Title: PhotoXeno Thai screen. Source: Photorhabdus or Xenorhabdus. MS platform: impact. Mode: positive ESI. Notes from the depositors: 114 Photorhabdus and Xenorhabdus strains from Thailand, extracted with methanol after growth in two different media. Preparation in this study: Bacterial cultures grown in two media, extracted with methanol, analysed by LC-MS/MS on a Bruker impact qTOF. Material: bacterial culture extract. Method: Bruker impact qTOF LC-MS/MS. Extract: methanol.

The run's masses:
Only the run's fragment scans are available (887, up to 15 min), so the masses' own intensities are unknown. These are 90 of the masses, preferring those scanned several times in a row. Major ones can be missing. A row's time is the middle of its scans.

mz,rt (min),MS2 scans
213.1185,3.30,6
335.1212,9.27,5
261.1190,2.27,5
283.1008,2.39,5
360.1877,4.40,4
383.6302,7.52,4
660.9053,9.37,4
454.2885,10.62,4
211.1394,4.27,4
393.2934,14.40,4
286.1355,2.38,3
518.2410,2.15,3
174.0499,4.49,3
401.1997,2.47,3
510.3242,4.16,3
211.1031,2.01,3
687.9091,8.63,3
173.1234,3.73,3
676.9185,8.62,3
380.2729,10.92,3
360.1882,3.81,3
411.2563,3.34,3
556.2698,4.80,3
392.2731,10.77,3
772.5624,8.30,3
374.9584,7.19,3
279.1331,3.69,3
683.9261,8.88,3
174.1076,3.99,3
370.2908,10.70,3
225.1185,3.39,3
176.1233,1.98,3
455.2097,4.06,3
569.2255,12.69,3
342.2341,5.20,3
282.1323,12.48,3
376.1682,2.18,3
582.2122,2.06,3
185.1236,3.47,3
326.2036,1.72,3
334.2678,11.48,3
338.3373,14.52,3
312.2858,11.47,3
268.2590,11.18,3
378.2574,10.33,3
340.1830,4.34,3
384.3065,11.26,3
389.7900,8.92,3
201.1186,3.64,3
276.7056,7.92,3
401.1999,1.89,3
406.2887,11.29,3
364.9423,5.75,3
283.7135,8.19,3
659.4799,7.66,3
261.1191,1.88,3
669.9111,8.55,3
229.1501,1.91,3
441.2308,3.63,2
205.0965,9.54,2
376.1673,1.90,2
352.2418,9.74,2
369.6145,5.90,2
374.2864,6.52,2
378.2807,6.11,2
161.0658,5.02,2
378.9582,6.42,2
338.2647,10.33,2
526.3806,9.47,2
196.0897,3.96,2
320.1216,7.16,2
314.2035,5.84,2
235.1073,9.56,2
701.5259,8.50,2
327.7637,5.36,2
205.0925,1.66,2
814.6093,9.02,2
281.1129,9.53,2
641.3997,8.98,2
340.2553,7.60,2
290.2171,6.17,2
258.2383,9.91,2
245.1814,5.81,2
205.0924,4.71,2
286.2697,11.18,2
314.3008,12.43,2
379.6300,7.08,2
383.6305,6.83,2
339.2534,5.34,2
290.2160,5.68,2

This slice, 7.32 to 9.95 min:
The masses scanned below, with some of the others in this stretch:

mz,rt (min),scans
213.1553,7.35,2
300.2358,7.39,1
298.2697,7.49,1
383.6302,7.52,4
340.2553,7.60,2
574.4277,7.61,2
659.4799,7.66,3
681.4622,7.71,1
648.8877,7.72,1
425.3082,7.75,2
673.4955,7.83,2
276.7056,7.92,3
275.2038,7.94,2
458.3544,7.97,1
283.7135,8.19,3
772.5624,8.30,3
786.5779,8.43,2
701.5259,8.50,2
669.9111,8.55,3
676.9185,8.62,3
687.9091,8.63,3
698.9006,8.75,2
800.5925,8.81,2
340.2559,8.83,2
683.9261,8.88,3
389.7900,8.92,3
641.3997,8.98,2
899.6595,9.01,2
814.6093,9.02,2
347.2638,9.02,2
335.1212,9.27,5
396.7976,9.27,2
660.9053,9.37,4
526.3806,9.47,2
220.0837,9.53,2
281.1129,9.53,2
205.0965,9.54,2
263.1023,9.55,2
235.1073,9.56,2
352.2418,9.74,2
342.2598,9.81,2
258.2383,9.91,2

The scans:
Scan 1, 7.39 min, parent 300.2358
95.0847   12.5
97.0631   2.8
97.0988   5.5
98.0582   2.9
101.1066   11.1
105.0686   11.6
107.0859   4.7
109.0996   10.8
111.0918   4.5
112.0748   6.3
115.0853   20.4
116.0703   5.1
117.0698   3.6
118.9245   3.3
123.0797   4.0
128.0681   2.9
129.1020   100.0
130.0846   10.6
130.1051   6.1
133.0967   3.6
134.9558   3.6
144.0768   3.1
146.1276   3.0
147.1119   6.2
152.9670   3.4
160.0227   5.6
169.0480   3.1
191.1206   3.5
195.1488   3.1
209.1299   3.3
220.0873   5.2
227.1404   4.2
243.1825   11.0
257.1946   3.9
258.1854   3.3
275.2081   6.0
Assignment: Small ions: 115.0853 C5H11N2O+, 101.1066 C5H13N2+, 97.0988 C7H13+.

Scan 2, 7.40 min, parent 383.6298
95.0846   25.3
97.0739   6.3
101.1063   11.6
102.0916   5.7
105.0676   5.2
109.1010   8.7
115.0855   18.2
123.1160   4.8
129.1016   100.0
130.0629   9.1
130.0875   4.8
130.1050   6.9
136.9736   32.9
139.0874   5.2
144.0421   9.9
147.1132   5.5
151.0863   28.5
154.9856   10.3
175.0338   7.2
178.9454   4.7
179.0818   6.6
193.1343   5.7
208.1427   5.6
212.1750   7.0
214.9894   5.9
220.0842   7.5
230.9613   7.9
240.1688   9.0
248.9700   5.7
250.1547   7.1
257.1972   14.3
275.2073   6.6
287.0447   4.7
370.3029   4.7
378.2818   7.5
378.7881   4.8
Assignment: Small ions: 139.0874 C7H11N2O+, 115.0855 C5H11N2O+, 101.1063 C5H13N2+.

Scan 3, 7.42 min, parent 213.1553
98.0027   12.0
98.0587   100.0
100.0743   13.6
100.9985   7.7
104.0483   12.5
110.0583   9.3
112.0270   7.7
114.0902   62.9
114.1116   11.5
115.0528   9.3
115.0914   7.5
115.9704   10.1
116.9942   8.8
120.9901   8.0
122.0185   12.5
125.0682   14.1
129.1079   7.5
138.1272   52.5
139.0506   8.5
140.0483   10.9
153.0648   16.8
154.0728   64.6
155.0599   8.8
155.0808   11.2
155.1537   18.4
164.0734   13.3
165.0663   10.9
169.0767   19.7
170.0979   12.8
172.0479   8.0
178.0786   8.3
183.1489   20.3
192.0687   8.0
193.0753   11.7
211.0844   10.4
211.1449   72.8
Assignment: Not annotated.

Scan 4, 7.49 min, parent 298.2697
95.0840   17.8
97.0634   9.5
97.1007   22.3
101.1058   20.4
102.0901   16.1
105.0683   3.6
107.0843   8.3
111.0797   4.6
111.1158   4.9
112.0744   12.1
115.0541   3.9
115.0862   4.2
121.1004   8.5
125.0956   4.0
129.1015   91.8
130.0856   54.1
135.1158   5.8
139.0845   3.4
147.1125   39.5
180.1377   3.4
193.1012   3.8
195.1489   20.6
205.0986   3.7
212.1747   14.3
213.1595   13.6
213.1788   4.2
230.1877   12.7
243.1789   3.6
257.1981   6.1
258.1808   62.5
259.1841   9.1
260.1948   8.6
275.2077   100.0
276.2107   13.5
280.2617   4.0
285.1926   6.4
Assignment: Small ions: 97.1007 C7H13+.

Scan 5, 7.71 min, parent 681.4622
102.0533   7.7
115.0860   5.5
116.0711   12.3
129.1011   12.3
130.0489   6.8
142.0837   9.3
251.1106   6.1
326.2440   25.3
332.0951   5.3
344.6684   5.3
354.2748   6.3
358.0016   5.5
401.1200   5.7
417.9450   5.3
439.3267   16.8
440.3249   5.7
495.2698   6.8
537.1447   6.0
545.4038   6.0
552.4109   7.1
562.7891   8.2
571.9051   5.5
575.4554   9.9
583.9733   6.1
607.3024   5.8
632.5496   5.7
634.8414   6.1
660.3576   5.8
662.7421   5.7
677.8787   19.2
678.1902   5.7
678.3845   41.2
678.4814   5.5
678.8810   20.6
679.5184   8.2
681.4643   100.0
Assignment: Ion formula C36H62N6NaO5+; adduct and structure open. This ion alone may not settle the call.

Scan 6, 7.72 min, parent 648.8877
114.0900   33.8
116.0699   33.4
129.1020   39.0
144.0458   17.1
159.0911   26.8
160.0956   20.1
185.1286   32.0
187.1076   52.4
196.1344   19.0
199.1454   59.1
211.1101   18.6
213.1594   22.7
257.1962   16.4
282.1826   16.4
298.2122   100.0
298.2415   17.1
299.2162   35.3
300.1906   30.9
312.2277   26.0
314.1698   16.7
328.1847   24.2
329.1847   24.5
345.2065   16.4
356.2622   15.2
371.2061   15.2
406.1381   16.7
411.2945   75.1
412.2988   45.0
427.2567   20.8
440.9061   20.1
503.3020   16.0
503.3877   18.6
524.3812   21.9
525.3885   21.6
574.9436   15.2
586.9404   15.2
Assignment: Small ions: 116.0699 C5H10NO2+.

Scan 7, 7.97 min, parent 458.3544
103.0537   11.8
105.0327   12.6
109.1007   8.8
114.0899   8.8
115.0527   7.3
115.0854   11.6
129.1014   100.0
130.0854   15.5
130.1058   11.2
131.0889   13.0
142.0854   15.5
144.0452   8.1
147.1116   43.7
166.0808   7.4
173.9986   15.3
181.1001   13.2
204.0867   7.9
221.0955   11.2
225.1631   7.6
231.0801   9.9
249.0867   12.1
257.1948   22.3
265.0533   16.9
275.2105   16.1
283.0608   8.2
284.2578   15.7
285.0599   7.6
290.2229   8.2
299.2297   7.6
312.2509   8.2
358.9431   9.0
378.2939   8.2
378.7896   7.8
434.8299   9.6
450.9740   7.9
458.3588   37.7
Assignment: C24H48N3O5+; most likely C24H47N3O5 as [M+H]+. No structure assigned. A better scan would help confirm this.
Candidates for C24H47N3O5 [M+H]+, with the chance of each:
  CCCCCCCCCC(O)CC(=O)NC(C(=O)NC(CCCCN)C(=O)O)C(C)CC (in silico), p=7%
  CCCCCCCCCC(O)CC(=O)NC(CC(C)C)C(=O)NC(CCCCN)C(=O)O (in silico), p=5%
  something else, p=88%
Peak assignments:
  103.0537 C8H7+
  105.0327 C7H5O+
  109.1007 C8H13+
  114.0899 C6H12NO+
  115.0527 C9H7+
  115.0854 C5H11N2O+
  130.0854 C6H12NO2+
  142.0854 C7H12NO2+
  144.0452 C9H6NO+
  147.1116 C6H15N2O2+
  166.0808 C4H12N3O4+
  181.1001 C14H13+
  204.0867 C8H14NO5+
  221.0955 C16H13O+
  225.1631 C17H21+
  284.2578 C17H34NO2+
  299.2297 C16H31N2O3+
  312.2509 C18H34NO3+
  458.3588 C24H48N3O5+ (precursor)

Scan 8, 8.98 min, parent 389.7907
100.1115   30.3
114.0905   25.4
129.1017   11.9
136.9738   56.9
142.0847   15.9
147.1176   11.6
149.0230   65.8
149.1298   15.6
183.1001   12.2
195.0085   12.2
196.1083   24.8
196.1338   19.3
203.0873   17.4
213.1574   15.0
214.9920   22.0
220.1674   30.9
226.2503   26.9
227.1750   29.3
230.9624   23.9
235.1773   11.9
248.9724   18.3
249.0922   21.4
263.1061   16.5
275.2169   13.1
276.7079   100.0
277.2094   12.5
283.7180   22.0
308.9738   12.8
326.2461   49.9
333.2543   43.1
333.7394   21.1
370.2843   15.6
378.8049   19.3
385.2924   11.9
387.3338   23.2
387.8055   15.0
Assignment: Small ions: 100.1115 C6H14N+.

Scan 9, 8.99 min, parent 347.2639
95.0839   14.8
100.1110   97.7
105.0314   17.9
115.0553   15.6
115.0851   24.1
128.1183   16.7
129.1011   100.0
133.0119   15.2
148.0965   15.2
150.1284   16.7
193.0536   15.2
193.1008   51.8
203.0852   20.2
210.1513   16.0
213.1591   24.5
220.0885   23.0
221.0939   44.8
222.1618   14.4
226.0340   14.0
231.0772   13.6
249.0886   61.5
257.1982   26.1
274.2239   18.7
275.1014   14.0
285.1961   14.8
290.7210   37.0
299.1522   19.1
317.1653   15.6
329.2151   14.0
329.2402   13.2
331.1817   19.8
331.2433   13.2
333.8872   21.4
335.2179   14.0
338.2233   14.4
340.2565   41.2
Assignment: Small ions: 150.1284 C10H16N+, 115.0851 C5H11N2O+, 100.1110 C6H14N+.

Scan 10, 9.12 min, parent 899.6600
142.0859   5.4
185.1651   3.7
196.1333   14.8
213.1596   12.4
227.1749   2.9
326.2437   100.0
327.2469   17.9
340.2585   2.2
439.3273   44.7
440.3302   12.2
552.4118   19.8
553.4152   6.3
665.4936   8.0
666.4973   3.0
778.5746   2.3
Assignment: [M+H]+ of C49H86N8O7; a weak lead is CNC(C(=O)NC(C(=O)N(C)C(C(=O)N(C)C(C(=O)N(C)C(C(=O)N(C)C(C(=O)N(C)C(C(=O)NCCc1ccccc1)C(C)C)C(C)C)C(C)C)C(C)C)C(C)C)C(C)C)C(C)C or something close to it.
Peak assignments:
  142.0859 C7H12NO2+
  196.1333 C11H18NO2+
  213.1596 C11H21N2O2+

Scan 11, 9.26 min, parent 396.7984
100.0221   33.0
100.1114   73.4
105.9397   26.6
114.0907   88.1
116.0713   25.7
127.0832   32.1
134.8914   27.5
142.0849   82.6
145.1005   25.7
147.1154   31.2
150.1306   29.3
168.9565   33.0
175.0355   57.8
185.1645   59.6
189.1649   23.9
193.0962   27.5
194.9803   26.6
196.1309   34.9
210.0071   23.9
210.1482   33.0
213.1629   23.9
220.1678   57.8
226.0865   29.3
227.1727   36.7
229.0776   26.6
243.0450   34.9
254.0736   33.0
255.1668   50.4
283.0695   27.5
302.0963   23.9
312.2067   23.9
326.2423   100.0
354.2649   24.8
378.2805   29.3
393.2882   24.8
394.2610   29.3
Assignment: Small ions: 116.0713 C5H10NO2+, 100.1114 C6H14N+.

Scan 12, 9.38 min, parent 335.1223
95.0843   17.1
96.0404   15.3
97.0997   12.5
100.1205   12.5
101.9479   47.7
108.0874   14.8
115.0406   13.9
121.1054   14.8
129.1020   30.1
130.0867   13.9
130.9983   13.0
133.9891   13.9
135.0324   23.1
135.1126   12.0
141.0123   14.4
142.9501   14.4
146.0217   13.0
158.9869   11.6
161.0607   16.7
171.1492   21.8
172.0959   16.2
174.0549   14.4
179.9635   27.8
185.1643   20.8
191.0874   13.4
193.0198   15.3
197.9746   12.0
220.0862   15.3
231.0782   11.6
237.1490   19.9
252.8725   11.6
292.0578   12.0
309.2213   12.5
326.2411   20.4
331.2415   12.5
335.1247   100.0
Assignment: Precursor loses H3PO4 to 237.1490. Small ions: 97.0997 C7H13+.

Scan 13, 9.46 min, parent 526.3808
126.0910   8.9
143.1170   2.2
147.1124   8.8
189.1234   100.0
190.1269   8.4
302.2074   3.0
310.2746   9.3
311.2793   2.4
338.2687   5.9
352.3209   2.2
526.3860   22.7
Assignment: Best ion formula, uncertain: C28H52N3O6+.
Peak assignments:
  126.0910 C7H12NO+
  147.1124 C6H15N2O2+
  189.1234 C8H17N2O3+
  310.2746 C19H36NO2+
  338.2687 C20H36NO3+
  526.3860 C28H52N3O6+ (precursor)

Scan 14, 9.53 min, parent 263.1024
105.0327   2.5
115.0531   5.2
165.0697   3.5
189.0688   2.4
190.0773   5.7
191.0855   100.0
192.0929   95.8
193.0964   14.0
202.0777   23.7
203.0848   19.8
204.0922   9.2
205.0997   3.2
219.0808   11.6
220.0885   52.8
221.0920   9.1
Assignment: Candidate ion formulas, none certain: C18H15O2+ 0.20; C16H16NaO2+ 0.09.

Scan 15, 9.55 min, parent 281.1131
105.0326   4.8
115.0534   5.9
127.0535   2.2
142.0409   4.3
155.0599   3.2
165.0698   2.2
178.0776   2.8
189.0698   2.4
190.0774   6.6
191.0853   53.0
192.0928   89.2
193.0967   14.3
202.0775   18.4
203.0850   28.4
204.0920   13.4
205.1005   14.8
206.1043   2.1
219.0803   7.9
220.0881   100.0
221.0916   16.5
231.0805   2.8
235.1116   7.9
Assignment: Candidate ion formulas, none certain: C10H21N2O5S+ 0.28; C16H18NaO3+ 0.09.

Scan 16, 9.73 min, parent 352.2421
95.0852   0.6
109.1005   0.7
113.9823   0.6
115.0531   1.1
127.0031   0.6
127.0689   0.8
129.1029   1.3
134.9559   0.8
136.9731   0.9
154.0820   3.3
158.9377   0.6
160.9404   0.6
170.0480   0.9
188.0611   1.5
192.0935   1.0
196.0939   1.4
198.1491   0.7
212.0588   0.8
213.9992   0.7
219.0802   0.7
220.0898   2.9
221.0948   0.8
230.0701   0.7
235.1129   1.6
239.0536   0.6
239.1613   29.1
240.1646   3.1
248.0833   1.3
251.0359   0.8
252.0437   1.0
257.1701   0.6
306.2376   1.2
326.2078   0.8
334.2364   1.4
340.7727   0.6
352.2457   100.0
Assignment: C18H35NNaO4+; most likely C18H35NO4 as [M+Na]+. No structure assigned. Likely class: Carboxylic acids and derivatives. This ion alone may not settle the call.
Peak assignments:
  154.0820 C6H13NNaO2+
  196.0939 C8H15NNaO3+
  306.2376 C17H33NNaO2+ loss of CH2O2
  334.2364 C18H33NNaO3+ loss of H2O
  352.2457 C18H35NNaO4+ (precursor)

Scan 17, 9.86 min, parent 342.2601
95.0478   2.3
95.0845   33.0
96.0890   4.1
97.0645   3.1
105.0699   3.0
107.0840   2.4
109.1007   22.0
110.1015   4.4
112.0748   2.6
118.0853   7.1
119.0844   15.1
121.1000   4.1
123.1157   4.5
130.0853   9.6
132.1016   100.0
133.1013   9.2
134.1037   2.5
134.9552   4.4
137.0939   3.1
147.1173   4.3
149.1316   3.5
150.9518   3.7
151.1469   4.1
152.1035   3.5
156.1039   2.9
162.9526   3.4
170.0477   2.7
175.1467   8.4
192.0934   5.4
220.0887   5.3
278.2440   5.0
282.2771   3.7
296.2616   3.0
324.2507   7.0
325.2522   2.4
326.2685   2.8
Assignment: Best ion formula, uncertain: C19H36NO4+.
Peak assignments:
  95.0845 C7H11+
  109.1007 C8H13+
  118.0853 C5H12NO2+
  119.0844 C9H11+
  121.1000 C9H13+
  123.1157 C9H15+
  130.0853 C6H12NO2+
  132.1016 C6H14NO2+
  133.1013 C10H13+
  147.1173 C11H15+
  151.1469 C11H19+
  175.1467 C13H19+
  278.2440 C18H32NO+ loss of CH2O2 + H2O
  324.2507 C19H34NO3+ loss of H2O

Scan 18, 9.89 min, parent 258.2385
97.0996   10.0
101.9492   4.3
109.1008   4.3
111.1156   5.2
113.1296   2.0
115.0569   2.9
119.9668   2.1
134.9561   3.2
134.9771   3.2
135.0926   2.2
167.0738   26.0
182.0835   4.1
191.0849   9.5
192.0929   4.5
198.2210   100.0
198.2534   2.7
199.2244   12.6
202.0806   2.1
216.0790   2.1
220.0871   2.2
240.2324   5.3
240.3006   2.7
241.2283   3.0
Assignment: Best ion formula, uncertain: C15H32NO2+. This ion alone may not settle the call.
Peak assignments:
  97.0996 C7H13+
  109.1008 C8H13+
  111.1156 C8H15+
  198.2210 C13H28N+ loss of C2H4O2
  240.2324 C15H30NO+ loss of H2O

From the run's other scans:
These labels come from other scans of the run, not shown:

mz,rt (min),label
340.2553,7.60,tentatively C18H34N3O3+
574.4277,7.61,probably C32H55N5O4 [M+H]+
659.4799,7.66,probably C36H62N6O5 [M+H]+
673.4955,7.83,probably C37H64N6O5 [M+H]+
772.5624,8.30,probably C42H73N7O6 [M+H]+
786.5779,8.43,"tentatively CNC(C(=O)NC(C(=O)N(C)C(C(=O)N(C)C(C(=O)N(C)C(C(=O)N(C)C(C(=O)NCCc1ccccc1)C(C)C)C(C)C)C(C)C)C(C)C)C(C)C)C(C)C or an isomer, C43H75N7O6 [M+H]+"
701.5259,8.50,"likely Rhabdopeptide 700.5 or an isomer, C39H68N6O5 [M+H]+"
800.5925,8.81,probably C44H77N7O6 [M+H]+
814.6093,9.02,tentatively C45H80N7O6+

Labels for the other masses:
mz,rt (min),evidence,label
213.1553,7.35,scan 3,unknown
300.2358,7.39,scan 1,unknown
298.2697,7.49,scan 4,unknown
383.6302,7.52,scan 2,unknown
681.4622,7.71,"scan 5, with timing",probably [M+Na]+ of the molecule that gives 659.4799 (C36H62N6O5)
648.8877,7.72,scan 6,unknown
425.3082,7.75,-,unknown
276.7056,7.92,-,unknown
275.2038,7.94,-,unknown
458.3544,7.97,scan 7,probably C24H47N3O5 [M+H]+
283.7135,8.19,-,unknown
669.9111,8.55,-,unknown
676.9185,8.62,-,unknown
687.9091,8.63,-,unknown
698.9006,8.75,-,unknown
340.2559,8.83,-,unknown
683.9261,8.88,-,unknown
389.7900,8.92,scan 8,unknown
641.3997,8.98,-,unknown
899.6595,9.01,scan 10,"tentatively CNC(C(=O)NC(C(=O)N(C)C(C(=O)N(C)C(C(=O)N(C)C(C(=O)N(C)C(C(=O)N(C)C(C(=O)NCCc1ccccc1)C(C)C)C(C)C)C(C)C)C(C)C)C(C)C)C(C)C)C(C)C or an isomer, C49H86N8O7 [M+H]+"
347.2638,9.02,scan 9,unknown
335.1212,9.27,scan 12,unknown
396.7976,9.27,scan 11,unknown
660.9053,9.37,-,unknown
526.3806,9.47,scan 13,tentatively C28H52N3O6+
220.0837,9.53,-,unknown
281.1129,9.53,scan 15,unknown
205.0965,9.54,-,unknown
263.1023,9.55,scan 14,unknown
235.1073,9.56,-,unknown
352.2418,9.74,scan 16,probably C18H35NO4 [M+Na]+
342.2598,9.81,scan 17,tentatively C19H36NO4+
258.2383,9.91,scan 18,tentatively C15H32NO2+

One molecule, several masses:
- At 7.66 min, 2 masses probably come from one molecule, C36H62N6O5: 659.4799 [M+H]+ and 681.4622 [M+Na]+.